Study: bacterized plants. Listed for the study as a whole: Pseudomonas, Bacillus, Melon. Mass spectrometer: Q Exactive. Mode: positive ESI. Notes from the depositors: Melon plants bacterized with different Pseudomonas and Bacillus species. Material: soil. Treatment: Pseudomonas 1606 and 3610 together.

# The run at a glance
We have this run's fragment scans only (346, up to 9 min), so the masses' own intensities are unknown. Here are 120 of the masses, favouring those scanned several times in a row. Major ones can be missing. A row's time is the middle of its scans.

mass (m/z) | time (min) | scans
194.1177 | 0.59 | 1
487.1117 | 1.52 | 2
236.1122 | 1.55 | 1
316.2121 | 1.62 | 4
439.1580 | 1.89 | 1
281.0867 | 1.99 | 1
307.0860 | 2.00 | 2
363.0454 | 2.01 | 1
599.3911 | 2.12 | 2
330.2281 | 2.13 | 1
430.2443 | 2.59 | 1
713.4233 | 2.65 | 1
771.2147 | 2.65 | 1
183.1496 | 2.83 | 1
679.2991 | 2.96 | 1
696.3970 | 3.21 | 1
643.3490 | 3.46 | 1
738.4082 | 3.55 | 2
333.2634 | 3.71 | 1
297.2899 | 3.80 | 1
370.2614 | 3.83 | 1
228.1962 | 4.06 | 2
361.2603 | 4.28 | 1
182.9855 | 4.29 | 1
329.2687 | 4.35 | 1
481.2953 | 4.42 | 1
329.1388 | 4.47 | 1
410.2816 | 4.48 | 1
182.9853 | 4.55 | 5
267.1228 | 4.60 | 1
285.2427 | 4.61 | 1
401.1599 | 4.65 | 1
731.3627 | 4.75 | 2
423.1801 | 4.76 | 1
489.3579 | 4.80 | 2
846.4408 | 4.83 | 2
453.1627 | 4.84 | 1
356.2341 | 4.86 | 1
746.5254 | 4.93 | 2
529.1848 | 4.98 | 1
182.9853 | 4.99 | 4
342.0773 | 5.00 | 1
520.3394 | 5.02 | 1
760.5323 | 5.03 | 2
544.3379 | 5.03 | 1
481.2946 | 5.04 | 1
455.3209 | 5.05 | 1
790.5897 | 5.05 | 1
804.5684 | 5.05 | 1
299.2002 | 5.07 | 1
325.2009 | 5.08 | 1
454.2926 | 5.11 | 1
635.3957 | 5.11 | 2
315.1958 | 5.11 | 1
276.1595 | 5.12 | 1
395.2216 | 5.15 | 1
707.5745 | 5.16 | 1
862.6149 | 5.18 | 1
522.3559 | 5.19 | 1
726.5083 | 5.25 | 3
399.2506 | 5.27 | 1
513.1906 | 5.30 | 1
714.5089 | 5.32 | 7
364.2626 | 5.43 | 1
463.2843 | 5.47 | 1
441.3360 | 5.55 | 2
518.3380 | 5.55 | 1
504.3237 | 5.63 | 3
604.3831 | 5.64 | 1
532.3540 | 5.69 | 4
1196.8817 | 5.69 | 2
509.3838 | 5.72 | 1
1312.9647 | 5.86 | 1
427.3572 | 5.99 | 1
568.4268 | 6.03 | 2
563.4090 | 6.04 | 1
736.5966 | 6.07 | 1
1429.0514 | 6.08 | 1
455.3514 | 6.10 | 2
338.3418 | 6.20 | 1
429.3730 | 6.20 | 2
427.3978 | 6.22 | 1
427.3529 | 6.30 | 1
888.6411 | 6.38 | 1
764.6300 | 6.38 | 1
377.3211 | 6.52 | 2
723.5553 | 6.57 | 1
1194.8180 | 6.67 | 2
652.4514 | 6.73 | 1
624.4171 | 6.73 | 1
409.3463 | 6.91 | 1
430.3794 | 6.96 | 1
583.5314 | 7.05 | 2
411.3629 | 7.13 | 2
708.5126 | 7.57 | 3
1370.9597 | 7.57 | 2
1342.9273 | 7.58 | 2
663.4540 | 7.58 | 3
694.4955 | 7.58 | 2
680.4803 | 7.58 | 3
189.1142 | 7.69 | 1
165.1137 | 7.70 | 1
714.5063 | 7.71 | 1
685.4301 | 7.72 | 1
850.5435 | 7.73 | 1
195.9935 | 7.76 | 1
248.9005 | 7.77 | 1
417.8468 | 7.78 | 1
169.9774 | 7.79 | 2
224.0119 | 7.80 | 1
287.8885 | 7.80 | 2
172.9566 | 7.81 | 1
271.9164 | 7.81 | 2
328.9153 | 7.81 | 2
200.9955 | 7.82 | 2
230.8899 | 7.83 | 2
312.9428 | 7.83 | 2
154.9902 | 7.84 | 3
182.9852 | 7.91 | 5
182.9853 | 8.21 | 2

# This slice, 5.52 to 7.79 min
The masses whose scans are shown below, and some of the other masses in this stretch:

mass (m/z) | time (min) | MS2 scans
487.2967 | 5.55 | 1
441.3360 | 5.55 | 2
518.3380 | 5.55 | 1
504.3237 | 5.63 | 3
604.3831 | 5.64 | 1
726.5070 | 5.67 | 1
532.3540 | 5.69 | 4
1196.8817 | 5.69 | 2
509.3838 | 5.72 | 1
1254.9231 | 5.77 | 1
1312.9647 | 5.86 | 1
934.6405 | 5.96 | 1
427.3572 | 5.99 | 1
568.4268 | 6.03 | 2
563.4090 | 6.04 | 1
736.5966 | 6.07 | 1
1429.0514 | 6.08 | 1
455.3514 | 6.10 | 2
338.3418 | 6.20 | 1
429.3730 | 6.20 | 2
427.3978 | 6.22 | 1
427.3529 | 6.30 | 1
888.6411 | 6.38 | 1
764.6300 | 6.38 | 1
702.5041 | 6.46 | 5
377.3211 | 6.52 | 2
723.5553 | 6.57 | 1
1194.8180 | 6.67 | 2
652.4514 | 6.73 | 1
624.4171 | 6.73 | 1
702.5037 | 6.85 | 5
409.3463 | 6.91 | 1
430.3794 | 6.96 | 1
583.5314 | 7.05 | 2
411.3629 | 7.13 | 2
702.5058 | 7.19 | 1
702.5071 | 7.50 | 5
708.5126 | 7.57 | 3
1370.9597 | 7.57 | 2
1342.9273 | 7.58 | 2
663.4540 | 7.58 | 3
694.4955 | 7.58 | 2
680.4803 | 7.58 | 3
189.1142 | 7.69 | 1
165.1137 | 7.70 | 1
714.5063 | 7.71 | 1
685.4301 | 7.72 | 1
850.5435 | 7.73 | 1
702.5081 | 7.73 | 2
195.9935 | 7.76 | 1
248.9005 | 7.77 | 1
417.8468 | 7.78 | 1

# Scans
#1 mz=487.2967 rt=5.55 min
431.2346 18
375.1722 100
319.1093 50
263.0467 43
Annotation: [M+H]+ of C29H43O4P; best candidate, uncertain: CC(C)(C)c1cc2c(c(C(C)(C)C)c1)OP(=O)(O)Oc1c(cc(C(C)(C)C)cc1C(C)(C)C)C2. Estimated probability 0.54. Likely class: Organic phosphoric acids and derivatives.
Candidates for C29H43O4P [M+H]+, with the chance of each: 54% CC(C)(C)c1cc2c(c(C(C)(C)C)c1)OP(=O)(O)Oc1c(cc(C(C)(C)C)cc1C(C)(C)C)C2; 4% CC(C)(C)c1ccc2c(C(C)(C)C)c1Cc1c(C(C)(C)C)ccc(c1C(C)(C)C)OP(=O)(O)O2; 4% COP1(=O)Oc2c(cc(C(C)(C)C)cc2C(C)(C)C)-c2cc(C(C)(C)C)cc(C(C)(C)C)c2O1; 4% CC(C)(C)c1cc2c(c(C(C)(C)C)c1)Cc1c(cc(C(C)(C)C)cc1C(C)(C)C)OP(=O)(O)O2; 34% other
Fragment ions: m/z 263.0467 C13H12O4P+; m/z 319.1093 C17H20O4P+; m/z 375.1722 C21H28O4P+; m/z 431.2346 C25H36O4P+ loss of C4H8

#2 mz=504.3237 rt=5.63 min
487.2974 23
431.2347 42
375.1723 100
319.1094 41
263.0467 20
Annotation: Comes out with scan 1, and the two masses fit one molecule, C29H43O4P, as [M+H]+ there and [M+NH4]+ here. [M+NH4]+ of C29H43O4P; best candidate, uncertain: CC(C)(C)c1cc2c(c(C(C)(C)C)c1)OP(=O)(O)Oc1c(cc(C(C)(C)C)cc1C(C)(C)C)C2. Estimated probability 0.63.
Candidates for C29H43O4P [M+NH4]+, with the chance of each: 63% CC(C)(C)c1cc2c(c(C(C)(C)C)c1)OP(=O)(O)Oc1c(cc(C(C)(C)C)cc1C(C)(C)C)C2; 37% other
Fragment ions: m/z 263.0467 C13H12O4P+; m/z 319.1094 C17H20O4P+; m/z 375.1723 C21H28O4P+; m/z 431.2347 C25H36O4P+ loss of C4H11N; m/z 487.2974 C29H44O4P+ loss of NH3

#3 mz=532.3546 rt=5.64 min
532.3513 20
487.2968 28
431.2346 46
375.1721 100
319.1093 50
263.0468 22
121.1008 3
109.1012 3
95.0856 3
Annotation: Neutral losses: C2H7N to 487.2968. Ranked ion formulas (unconfirmed): C31H51NO4P+ 0.21.

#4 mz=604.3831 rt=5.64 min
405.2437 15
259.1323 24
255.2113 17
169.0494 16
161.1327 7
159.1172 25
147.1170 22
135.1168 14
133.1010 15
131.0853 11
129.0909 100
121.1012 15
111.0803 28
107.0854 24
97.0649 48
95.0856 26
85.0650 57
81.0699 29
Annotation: [M+NH4]+ of C34H50O8; best candidate, uncertain: Tetronomycin, C=C1OC(=O)C(C(=O)C(C)C2C(C)CCCC2C=C(CO)C2OC(C=CCC3CCC(C(C)OC)O3)CCC2C)=C1O. Estimated probability 0.64.
Candidates for C34H50O8 [M+NH4]+, with the chance of each: 64% Tetronomycin, C=C1OC(=O)C(C(=O)C(C)C2C(C)CCCC2C=C(CO)C2OC(C=CCC3CCC(C(C)OC)O3)CCC2C)=C1O; 36% other
Fragment ions: m/z 81.0699 C6H9+; m/z 85.0650 C5H9O+; m/z 95.0856 C7H11+; m/z 97.0649 C6H9O+; m/z 107.0854 C8H11+; m/z 111.0803 C7H11O+; m/z 121.1012 C9H13+; m/z 129.0909 C7H13O2+; m/z 131.0853 C10H11+; m/z 133.1010 C10H13+; m/z 135.1168 C10H15+; m/z 147.1170 C11H15+; m/z 159.1172 C12H15+; m/z 161.1327 C12H17+; m/z 169.0494 C8H9O4+; m/z 255.2113 C19H27+; m/z 259.1323 C16H19O3+

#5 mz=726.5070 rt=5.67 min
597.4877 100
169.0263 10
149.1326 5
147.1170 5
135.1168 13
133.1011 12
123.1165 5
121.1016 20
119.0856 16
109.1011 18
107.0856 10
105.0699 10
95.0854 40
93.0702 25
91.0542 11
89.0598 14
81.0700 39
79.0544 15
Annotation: Tentatively CCC=CCC=CCC=CCCCCCCCC(=O)OC(COC(=O)CCCCCCCC=CCC=CCCCCC)COP(=O)(O)OC or a related isomer (C40H69O8P, [M+NH4]+). Estimated probability 0.66. Likely class: Glycerophospholipids.
Fragment ions: m/z 79.0544 C6H7+; m/z 81.0700 C6H9+; m/z 91.0542 C7H7+; m/z 93.0702 C7H9+; m/z 95.0854 C7H11+; m/z 105.0699 C8H9+; m/z 107.0856 C8H11+; m/z 109.1011 C8H13+; m/z 119.0856 C9H11+; m/z 121.1016 C9H13+; m/z 123.1165 C9H15+; m/z 133.1011 C10H13+; m/z 135.1168 C10H15+; m/z 147.1170 C11H15+; m/z 149.1326 C11H17+; m/z 169.0263 C4H10O5P+

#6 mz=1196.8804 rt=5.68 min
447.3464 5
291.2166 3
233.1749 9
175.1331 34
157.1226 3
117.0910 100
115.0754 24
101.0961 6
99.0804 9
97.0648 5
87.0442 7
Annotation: [M+NH4]+ of C60H122O21; best candidate, uncertain: CC(O)COC(C)COC(C)COC(C)COC(C)COC(C)COC(C)COC(C)COC(C)COC(C)COC(C)COC(C)COC(C)COC(C)COC(C)COC(C)COC(C)COC(C)COC(C)COC(C)CO. Estimated probability 0.66.
Candidates for C60H122O21 [M+NH4]+, with the chance of each: 66% CC(O)COC(C)COC(C)COC(C)COC(C)COC(C)COC(C)COC(C)COC(C)COC(C)COC(C)COC(C)COC(C)COC(C)COC(C)COC(C)COC(C)COC(C)COC(C)COC(C)CO; 34% other
Fragment ions: m/z 87.0442 C4H7O2+; m/z 97.0648 C6H9O+; m/z 99.0804 C6H11O+; m/z 101.0961 C6H13O+; m/z 115.0754 C6H11O2+; m/z 117.0910 C6H13O2+; m/z 175.1331 C9H19O3+; m/z 233.1749 C12H25O4+; m/z 447.3464 C28H47O4+

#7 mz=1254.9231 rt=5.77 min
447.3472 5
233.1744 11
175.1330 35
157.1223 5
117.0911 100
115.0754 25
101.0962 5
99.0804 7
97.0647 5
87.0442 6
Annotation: Likely CC(O)COC(C)COC(C)COC(C)COC(C)COC(C)COC(C)COC(C)COC(C)COC(C)COC(C)COC(C)COC(C)COC(C)COC(C)COC(C)COC(C)COC(C)COC(C)COC(C)COC(C)CO (C63H128O22, [M+NH4]+). Estimated probability 0.77.
Candidates for C63H128O22 [M+NH4]+, with the chance of each: 77% CC(O)COC(C)COC(C)COC(C)COC(C)COC(C)COC(C)COC(C)COC(C)COC(C)COC(C)COC(C)COC(C)COC(C)COC(C)COC(C)COC(C)COC(C)COC(C)COC(C)COC(C)CO; 23% other
Fragment ions: m/z 87.0442 C4H7O2+; m/z 97.0647 C6H9O+; m/z 99.0804 C6H11O+; m/z 101.0962 C6H13O+; m/z 115.0754 C6H11O2+; m/z 117.0911 C6H13O2+; m/z 157.1223 C9H17O2+; m/z 175.1330 C9H19O3+; m/z 233.1744 C12H25O4+; m/z 447.3472 C28H47O4+

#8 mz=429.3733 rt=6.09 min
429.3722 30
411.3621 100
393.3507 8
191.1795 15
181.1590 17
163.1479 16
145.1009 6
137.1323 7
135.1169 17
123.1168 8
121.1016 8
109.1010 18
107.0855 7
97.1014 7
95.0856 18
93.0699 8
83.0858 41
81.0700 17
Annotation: Likely formula C29H48O2 ([M+H]+, ion C29H49O2+). Estimated probability 0.82.
Candidates for C29H48O2 [M+H]+, with the chance of each: 25% CCC(C=CC(C)C1CCC2C3CC=C4CC(O)CCC4(C)C3(O)CCC12C)C(C)C; 21% CCC(C=CC(C)C1CCC2C3CC(O)=C4CC(O)CCC4(C)C3CCC12C)C(C)C; 14% 7alpha-Hydroxystigmasterol, CCC(C=CC(C)C1CCC2C3C(O)C=C4CC(O)CCC4(C)C3CCC12C)C(C)C; 40% other
Fragment ions: m/z 81.0700 C6H9+; m/z 83.0858 C6H11+; m/z 93.0699 C7H9+; m/z 95.0856 C7H11+; m/z 97.1014 C7H13+; m/z 107.0855 C8H11+; m/z 109.1010 C8H13+; m/z 121.1016 C9H13+; m/z 123.1168 C9H15+; m/z 135.1169 C10H15+; m/z 137.1323 C10H17+; m/z 145.1009 C11H13+; m/z 163.1479 C12H19+; m/z 181.1590 C12H21O+; m/z 191.1795 C14H23+; m/z 393.3507 C29H45+ loss of 2 H2O; m/z 411.3621 C29H47O+ loss of H2O; m/z 429.3722 C29H49O2+ precursor

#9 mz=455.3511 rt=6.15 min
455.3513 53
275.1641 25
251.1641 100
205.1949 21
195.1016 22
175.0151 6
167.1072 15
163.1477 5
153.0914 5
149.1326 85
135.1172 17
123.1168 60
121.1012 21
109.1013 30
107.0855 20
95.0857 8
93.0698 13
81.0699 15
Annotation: Ion formula C30H47O3+; adduct and structure open. Estimated probability 1.00.
Candidates for C30H46O3 [M+H]+, with the chance of each: 20% CC1=CCCC2(CC(CC(C)C)C3=C(O2)C(C)(C)C(=O)C(C)(C)C3=O)C2CC(C)(C)C2CC1; 16% C=C1CCCC2(C)OC3=C(C(=O)C(C)(C)C(=O)C3(C)C)C(CC(C)C)C2CC2C1CC2(C)C; 12% CC(C)CC1C2=C(OC3(C)C=C4C(C(C)C)CCC(C)C4CC13)C(C)(C)C(=O)C(C)(C)C2=O; 7% C=C1CCC2C(CC(C)C)C3=C(OC2(C)CCC2C1CC2(C)C)C(C)(C)C(=O)C(C)(C)C3=O; 45% other
Fragment ions: m/z 81.0699 C6H9+; m/z 93.0698 C7H9+; m/z 95.0857 C7H11+; m/z 107.0855 C8H11+; m/z 109.1013 C8H13+; m/z 121.1012 C9H13+; m/z 123.1168 C9H15+; m/z 135.1172 C10H15+; m/z 149.1326 C11H17+; m/z 153.0914 C9H13O2+; m/z 163.1477 C12H19+; m/z 167.1072 C10H15O2+; m/z 195.1016 C11H15O3+; m/z 205.1949 C15H25+; m/z 251.1641 C15H23O3+; m/z 275.1641 C17H23O3+; m/z 455.3513 C30H47O3+ precursor

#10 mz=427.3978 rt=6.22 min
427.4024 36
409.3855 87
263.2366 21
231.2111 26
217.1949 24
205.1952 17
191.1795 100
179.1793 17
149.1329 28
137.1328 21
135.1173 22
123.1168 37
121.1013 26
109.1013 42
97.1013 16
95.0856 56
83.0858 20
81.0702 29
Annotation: C27H55OS+ fits the precursor's mass; [M+H]+ of C27H54OS. Structure not assigned.
Fragment ions: m/z 81.0702 C6H9+; m/z 83.0858 C6H11+; m/z 95.0856 C7H11+; m/z 97.1013 C7H13+; m/z 109.1013 C8H13+; m/z 121.1013 C9H13+; m/z 123.1168 C9H15+; m/z 135.1173 C10H15+; m/z 137.1328 C10H17+; m/z 149.1329 C11H17+; m/z 179.1793 C13H23+; m/z 191.1795 C14H23+; m/z 205.1952 C15H25+; m/z 409.3855 C27H53S+ loss of H2O

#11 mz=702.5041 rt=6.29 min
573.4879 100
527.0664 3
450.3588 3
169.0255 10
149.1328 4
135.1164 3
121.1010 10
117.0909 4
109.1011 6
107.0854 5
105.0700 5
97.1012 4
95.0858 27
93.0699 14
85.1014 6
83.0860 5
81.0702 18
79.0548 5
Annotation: Ion formula C38H73NO8P+; adduct and structure open. Estimated probability 0.99. Likely class: Glycerophospholipids.
Fragment ions: m/z 79.0548 C6H7+; m/z 81.0702 C6H9+; m/z 83.0860 C6H11+; m/z 85.1014 C6H13+; m/z 93.0699 C7H9+; m/z 95.0858 C7H11+; m/z 105.0700 C8H9+; m/z 107.0854 C8H11+; m/z 109.1011 C8H13+; m/z 121.1010 C9H13+; m/z 149.1328 C11H17+; m/z 169.0255 C4H10O5P+; m/z 573.4879 C37H65O4+

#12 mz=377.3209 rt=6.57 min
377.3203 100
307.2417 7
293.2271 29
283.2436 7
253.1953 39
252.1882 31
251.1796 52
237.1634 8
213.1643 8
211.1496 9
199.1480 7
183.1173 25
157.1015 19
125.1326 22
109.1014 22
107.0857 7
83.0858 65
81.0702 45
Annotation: Ion formula C28H41+; adduct and structure open. Estimated probability 0.94.
Candidates, with the chance of each: 10% CC(C)C(C)C=CC(C)C1CCC2C3=CC=C4C=CCCC4(C)C3=CCC21C as [M+H]+; 3% 1alpha-hydroxyvitamin D2, C=C1C(=CC=C2CCCC3(C)C2CCC3C(C)C=CC(C)C(C)C)CC(O)CC1O as [M+H-2H2O]+; 87% other
Fragment ions: m/z 81.0702 C6H9+; m/z 83.0858 C6H11+; m/z 107.0857 C8H11+; m/z 109.1014 C8H13+; m/z 125.1326 C9H17+; m/z 157.1015 C12H13+; m/z 183.1173 C14H15+; m/z 199.1480 C15H19+; m/z 213.1643 C16H21+; m/z 237.1634 C18H21+; m/z 251.1796 C19H23+; m/z 252.1882 C19H24+•; m/z 253.1953 C19H25+; m/z 283.2436 C21H31+ loss of C7H10; m/z 293.2271 C22H29+ loss of C6H12; m/z 307.2417 C23H31+ loss of C5H10; m/z 377.3203 C28H41+ precursor

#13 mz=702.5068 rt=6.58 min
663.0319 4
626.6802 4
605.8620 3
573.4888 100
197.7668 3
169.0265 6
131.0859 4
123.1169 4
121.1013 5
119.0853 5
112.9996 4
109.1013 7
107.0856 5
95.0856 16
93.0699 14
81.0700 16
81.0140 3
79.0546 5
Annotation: Ion formula C38H73NO8P+; adduct and structure open. Estimated probability 0.99. Likely class: Glycerophospholipids.
Fragment ions: m/z 79.0546 C6H7+; m/z 81.0700 C6H9+; m/z 93.0699 C7H9+; m/z 95.0856 C7H11+; m/z 107.0856 C8H11+; m/z 109.1013 C8H13+; m/z 119.0853 C9H11+; m/z 121.1013 C9H13+; m/z 169.0265 C4H10O5P+; m/z 573.4888 C37H65O4+

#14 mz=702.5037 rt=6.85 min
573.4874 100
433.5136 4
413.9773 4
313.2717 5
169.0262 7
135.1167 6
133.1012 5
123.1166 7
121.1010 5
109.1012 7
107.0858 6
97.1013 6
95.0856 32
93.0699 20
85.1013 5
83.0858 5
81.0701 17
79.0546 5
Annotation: Ion formula C38H73NO8P+; adduct and structure open. Estimated probability 0.99. Likely class: Glycerophospholipids.
Fragment ions: m/z 79.0546 C6H7+; m/z 81.0701 C6H9+; m/z 83.0858 C6H11+; m/z 85.1013 C6H13+; m/z 93.0699 C7H9+; m/z 95.0856 C7H11+; m/z 97.1013 C7H13+; m/z 107.0858 C8H11+; m/z 109.1012 C8H13+; m/z 121.1010 C9H13+; m/z 123.1166 C9H15+; m/z 133.1012 C10H13+; m/z 135.1167 C10H15+; m/z 169.0262 C4H10O5P+; m/z 573.4874 C37H65O4+

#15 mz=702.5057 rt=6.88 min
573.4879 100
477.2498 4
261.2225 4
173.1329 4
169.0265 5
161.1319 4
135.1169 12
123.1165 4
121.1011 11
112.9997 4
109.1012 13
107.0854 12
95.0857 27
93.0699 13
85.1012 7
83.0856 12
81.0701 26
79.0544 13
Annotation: Ion formula C38H73NO8P+; adduct and structure open. Estimated probability 0.99. Likely class: Glycerophospholipids.
Fragment ions: m/z 79.0544 C6H7+; m/z 81.0701 C6H9+; m/z 83.0856 C6H11+; m/z 85.1012 C6H13+; m/z 93.0699 C7H9+; m/z 95.0857 C7H11+; m/z 107.0854 C8H11+; m/z 109.1012 C8H13+; m/z 112.9997 CH6O4P+; m/z 121.1011 C9H13+; m/z 123.1165 C9H15+; m/z 135.1169 C10H15+; m/z 161.1319 C12H17+; m/z 169.0265 C4H10O5P+; m/z 261.2225 C18H29O+; m/z 573.4879 C37H65O4+

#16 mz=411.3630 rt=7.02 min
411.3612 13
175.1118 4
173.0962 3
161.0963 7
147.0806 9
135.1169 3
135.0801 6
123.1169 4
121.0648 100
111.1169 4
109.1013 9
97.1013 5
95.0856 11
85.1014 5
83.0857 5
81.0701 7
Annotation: Ion formula C29H47O+; adduct and structure open. Estimated probability 1.00.
Candidates for C29H46O [M+H]+, with the chance of each: 40% stigmast-1,4-dien-3-one, CCC(CCC(C)C1CCC2C3CCC4=CC(=O)C=CC4(C)C3CCC12C)C(C)C; 4% 5DFB5B8A-B23B-476A-A16D-E3081D5A7195, CCC(CCC(C)C1CCC2C3CCC4=CC=CC(=O)C4(C)C3CCC12C)C(C)C; 56% other
Fragment ions: m/z 81.0701 C6H9+; m/z 83.0857 C6H11+; m/z 85.1014 C6H13+; m/z 95.0856 C7H11+; m/z 97.1013 C7H13+; m/z 109.1013 C8H13+; m/z 121.0648 C8H9O+; m/z 123.1169 C9H15+; m/z 135.0801 C9H11O+; m/z 147.0806 C10H11O+; m/z 161.0963 C11H13O+; m/z 175.1118 C12H15O+; m/z 411.3612 C29H47O+ precursor

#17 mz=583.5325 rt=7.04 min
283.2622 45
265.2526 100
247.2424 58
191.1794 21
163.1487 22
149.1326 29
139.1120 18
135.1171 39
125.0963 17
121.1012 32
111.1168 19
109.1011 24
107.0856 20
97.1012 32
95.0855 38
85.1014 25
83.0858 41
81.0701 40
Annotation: Likely formula C36H70O5 ([M+H]+, ion C36H71O5+). Estimated probability 0.92.
Candidates for C36H70O5 [M+H]+, with the chance of each: 16% 12-(12-hydroxyoctadecanoyloxy)octadecanoic acid, CCCCCCC(O)CCCCCCCCCCC(=O)OC(CCCCCC)CCCCCCCCCCC(=O)O; 5% 12-(7-hydroxyoctadecanoyloxy)octadecanoic acid, CCCCCCCCCCCC(O)CCCCCC(=O)OC(CCCCCC)CCCCCCCCCCC(=O)O; 3% 8-hydroxyoctadecanoyl 8-hydroxyoctadecanoate, CCCCCCCCCCC(O)CCCCCCC(=O)OC(=O)CCCCCCC(O)CCCCCCCCCC; 76% other
Fragment ions: m/z 81.0701 C6H9+; m/z 83.0858 C6H11+; m/z 85.1014 C6H13+; m/z 95.0855 C7H11+; m/z 97.1012 C7H13+; m/z 107.0856 C8H11+; m/z 109.1011 C8H13+; m/z 111.1168 C8H15+; m/z 121.1012 C9H13+; m/z 125.0963 C8H13O+; m/z 135.1171 C10H15+; m/z 139.1120 C9H15O+; m/z 149.1326 C11H17+; m/z 163.1487 C12H19+; m/z 191.1794 C14H23+; m/z 247.2424 C18H31+; m/z 265.2526 C18H33O+; m/z 283.2622 C18H35O2+

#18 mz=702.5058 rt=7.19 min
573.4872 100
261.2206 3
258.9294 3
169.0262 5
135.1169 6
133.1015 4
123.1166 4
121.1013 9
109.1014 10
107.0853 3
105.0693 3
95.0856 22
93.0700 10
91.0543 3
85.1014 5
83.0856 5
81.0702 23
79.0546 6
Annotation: Ion formula C38H73NO8P+; adduct and structure open. Estimated probability 0.99. Likely class: Glycerophospholipids.
Fragment ions: m/z 79.0546 C6H7+; m/z 81.0702 C6H9+; m/z 83.0856 C6H11+; m/z 85.1014 C6H13+; m/z 93.0700 C7H9+; m/z 95.0856 C7H11+; m/z 109.1014 C8H13+; m/z 121.1013 C9H13+; m/z 133.1015 C10H13+; m/z 135.1169 C10H15+; m/z 169.0262 C4H10O5P+; m/z 573.4872 C37H65O4+

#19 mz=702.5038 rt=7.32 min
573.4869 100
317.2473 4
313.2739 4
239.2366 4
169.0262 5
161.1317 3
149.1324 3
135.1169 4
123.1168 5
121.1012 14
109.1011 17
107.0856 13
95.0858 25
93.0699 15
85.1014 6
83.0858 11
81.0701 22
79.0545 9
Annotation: Ion formula C38H73NO8P+; adduct and structure open. Estimated probability 0.99.
Fragment ions: m/z 79.0545 C6H7+; m/z 81.0701 C6H9+; m/z 83.0858 C6H11+; m/z 85.1014 C6H13+; m/z 93.0699 C7H9+; m/z 95.0858 C7H11+; m/z 107.0856 C8H11+; m/z 109.1011 C8H13+; m/z 121.1012 C9H13+; m/z 123.1168 C9H15+; m/z 135.1169 C10H15+; m/z 169.0262 C4H10O5P+; m/z 573.4869 C37H65O4+

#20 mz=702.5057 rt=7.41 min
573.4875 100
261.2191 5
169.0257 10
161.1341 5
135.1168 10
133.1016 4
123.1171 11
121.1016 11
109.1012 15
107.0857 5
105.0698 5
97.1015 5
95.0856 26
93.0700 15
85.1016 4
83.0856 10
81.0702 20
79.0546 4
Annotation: Ion formula C38H73NO8P+; adduct and structure open. Estimated probability 0.99.
Fragment ions: m/z 79.0546 C6H7+; m/z 81.0702 C6H9+; m/z 83.0856 C6H11+; m/z 85.1016 C6H13+; m/z 93.0700 C7H9+; m/z 95.0856 C7H11+; m/z 97.1015 C7H13+; m/z 105.0698 C8H9+; m/z 107.0857 C8H11+; m/z 109.1012 C8H13+; m/z 121.1016 C9H13+; m/z 123.1171 C9H15+; m/z 133.1016 C10H13+; m/z 135.1168 C10H15+; m/z 169.0257 C4H10O5P+; m/z 573.4875 C37H65O4+

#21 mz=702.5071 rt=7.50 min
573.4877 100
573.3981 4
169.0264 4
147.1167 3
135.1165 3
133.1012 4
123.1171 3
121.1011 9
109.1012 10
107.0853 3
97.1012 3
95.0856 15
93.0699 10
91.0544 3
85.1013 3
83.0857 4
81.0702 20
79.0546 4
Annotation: Ion formula C38H73NO8P+; adduct and structure open. Estimated probability 0.99. Likely class: Glycerophospholipids.
Fragment ions: m/z 81.0702 C6H9+; m/z 83.0857 C6H11+; m/z 93.0699 C7H9+; m/z 95.0856 C7H11+; m/z 109.1012 C8H13+; m/z 121.1011 C9H13+; m/z 169.0264 C4H10O5P+; m/z 573.4877 C37H65O4+

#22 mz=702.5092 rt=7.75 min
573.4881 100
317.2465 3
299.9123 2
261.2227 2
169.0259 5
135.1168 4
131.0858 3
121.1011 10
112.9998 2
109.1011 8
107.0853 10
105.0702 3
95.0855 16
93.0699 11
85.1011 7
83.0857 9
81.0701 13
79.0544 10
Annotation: Ion formula C38H73NO8P+; adduct and structure open. Estimated probability 0.99. Likely class: Glycerophospholipids.
Fragment ions: m/z 79.0544 C6H7+; m/z 81.0701 C6H9+; m/z 83.0857 C6H11+; m/z 85.1011 C6H13+; m/z 93.0699 C7H9+; m/z 95.0855 C7H11+; m/z 107.0853 C8H11+; m/z 109.1011 C8H13+; m/z 121.1011 C9H13+; m/z 135.1168 C10H15+; m/z 169.0259 C4H10O5P+; m/z 573.4881 C37H65O4+

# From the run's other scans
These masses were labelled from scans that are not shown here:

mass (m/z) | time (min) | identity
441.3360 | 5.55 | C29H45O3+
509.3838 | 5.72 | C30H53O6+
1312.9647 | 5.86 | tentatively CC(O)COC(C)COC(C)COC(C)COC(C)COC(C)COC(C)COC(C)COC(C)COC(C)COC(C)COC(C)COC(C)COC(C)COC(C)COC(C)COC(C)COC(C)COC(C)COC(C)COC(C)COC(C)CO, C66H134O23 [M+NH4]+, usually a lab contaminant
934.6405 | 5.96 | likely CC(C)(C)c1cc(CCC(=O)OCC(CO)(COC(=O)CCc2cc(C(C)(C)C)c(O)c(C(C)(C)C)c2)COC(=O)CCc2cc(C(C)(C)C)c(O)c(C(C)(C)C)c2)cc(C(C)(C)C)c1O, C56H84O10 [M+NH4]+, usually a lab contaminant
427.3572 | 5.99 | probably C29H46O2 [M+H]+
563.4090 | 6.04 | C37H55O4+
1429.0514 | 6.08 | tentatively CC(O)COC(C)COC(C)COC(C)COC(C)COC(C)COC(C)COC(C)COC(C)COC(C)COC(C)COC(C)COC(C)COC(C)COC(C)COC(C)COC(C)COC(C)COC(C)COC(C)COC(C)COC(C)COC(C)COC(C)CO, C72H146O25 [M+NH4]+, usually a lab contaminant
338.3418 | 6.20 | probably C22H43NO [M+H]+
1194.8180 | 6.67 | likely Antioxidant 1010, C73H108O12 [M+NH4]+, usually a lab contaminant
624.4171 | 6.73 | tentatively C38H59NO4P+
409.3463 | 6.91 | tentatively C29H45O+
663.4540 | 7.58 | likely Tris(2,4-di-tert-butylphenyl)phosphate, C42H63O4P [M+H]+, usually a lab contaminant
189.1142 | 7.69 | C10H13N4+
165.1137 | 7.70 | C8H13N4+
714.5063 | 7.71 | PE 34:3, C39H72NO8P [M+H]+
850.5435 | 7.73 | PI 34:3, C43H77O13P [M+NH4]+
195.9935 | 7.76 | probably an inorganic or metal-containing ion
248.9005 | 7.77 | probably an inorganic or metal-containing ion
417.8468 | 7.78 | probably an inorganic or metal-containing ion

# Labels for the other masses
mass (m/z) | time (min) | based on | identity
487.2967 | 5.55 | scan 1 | tentatively CC(C)(C)c1cc2c(c(C(C)(C)C)c1)OP(=O)(O)Oc1c(cc(C(C)(C)C)cc1C(C)(C)C)C2, C29H43O4P [M+H]+, usually a lab contaminant
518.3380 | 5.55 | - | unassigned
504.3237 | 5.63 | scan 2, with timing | probably [M+NH4]+ of the molecule that gives 487.2967 (C29H43O4P), usually a lab contaminant
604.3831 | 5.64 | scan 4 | tentatively Tetronomycin, C34H50O8 [M+NH4]+
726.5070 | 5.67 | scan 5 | tentatively CCC=CCC=CCC=CCCCCCCCC(=O)OC(COC(=O)CCCCCCCC=CCC=CCCCCC)COP(=O)(O)OC or an isomer, C40H69O8P [M+NH4]+
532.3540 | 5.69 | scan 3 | unassigned
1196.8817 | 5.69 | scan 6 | tentatively CC(O)COC(C)COC(C)COC(C)COC(C)COC(C)COC(C)COC(C)COC(C)COC(C)COC(C)COC(C)COC(C)COC(C)COC(C)COC(C)COC(C)COC(C)COC(C)COC(C)CO, C60H122O21 [M+NH4]+, usually a lab contaminant
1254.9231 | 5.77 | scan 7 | likely CC(O)COC(C)COC(C)COC(C)COC(C)COC(C)COC(C)COC(C)COC(C)COC(C)COC(C)COC(C)COC(C)COC(C)COC(C)COC(C)COC(C)COC(C)COC(C)COC(C)COC(C)CO, C63H128O22 [M+NH4]+, usually a lab contaminant
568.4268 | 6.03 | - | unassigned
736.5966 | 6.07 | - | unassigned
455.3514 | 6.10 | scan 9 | C30H47O3+
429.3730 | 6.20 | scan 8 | probably C29H48O2 [M+H]+
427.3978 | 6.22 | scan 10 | probably C27H54OS [M+H]+
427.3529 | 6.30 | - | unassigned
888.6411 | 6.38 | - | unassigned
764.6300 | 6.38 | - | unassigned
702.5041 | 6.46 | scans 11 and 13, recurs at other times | C38H73NO8P+ (perhaps background, or a peak's tail)
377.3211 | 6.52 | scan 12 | C28H41+
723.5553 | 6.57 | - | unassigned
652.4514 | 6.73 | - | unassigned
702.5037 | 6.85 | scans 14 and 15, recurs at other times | C38H73NO8P+ (perhaps background, or a peak's tail)
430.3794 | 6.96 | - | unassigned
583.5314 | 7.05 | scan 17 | probably C36H70O5 [M+H]+
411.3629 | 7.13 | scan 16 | C29H47O+
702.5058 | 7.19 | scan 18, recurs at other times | C38H73NO8P+ (perhaps background, or a peak's tail)
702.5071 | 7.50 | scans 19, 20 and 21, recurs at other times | C38H73NO8P+ (perhaps background, or a peak's tail)
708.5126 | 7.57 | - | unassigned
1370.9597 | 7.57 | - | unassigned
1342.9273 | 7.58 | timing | probably [2M+NH4]+ of the molecule that gives 663.4540 (likely Tris(2,4-di-tert-butylphenyl)phosphate), usually a lab contaminant
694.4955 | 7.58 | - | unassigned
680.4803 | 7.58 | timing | probably [M+NH4]+ of the molecule that gives 663.4540 (likely Tris(2,4-di-tert-butylphenyl)phosphate), usually a lab contaminant
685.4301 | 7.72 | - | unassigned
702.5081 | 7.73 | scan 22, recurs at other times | C38H73NO8P+ (perhaps background, or a peak's tail)

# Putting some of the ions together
- At 5.55 min, 2 masses probably come from one molecule, tentatively CC(C)(C)c1cc2c(c(C(C)(C)C)c1)OP(=O)(O)Oc1c(cc(C(C)(C)C)cc1C(C)(C)C)C2 (C29H43O4P), usually a lab contaminant: 487.2967 [M+H]+ and 504.3237 [M+NH4]+.
- At 7.58 min, 3 masses probably come from one molecule, likely Tris(2,4-di-tert-butylphenyl)phosphate (C42H63O4P), usually a lab contaminant: 663.4540 [M+H]+, 680.4803 [M+NH4]+ and 1342.9273 [2M+NH4]+.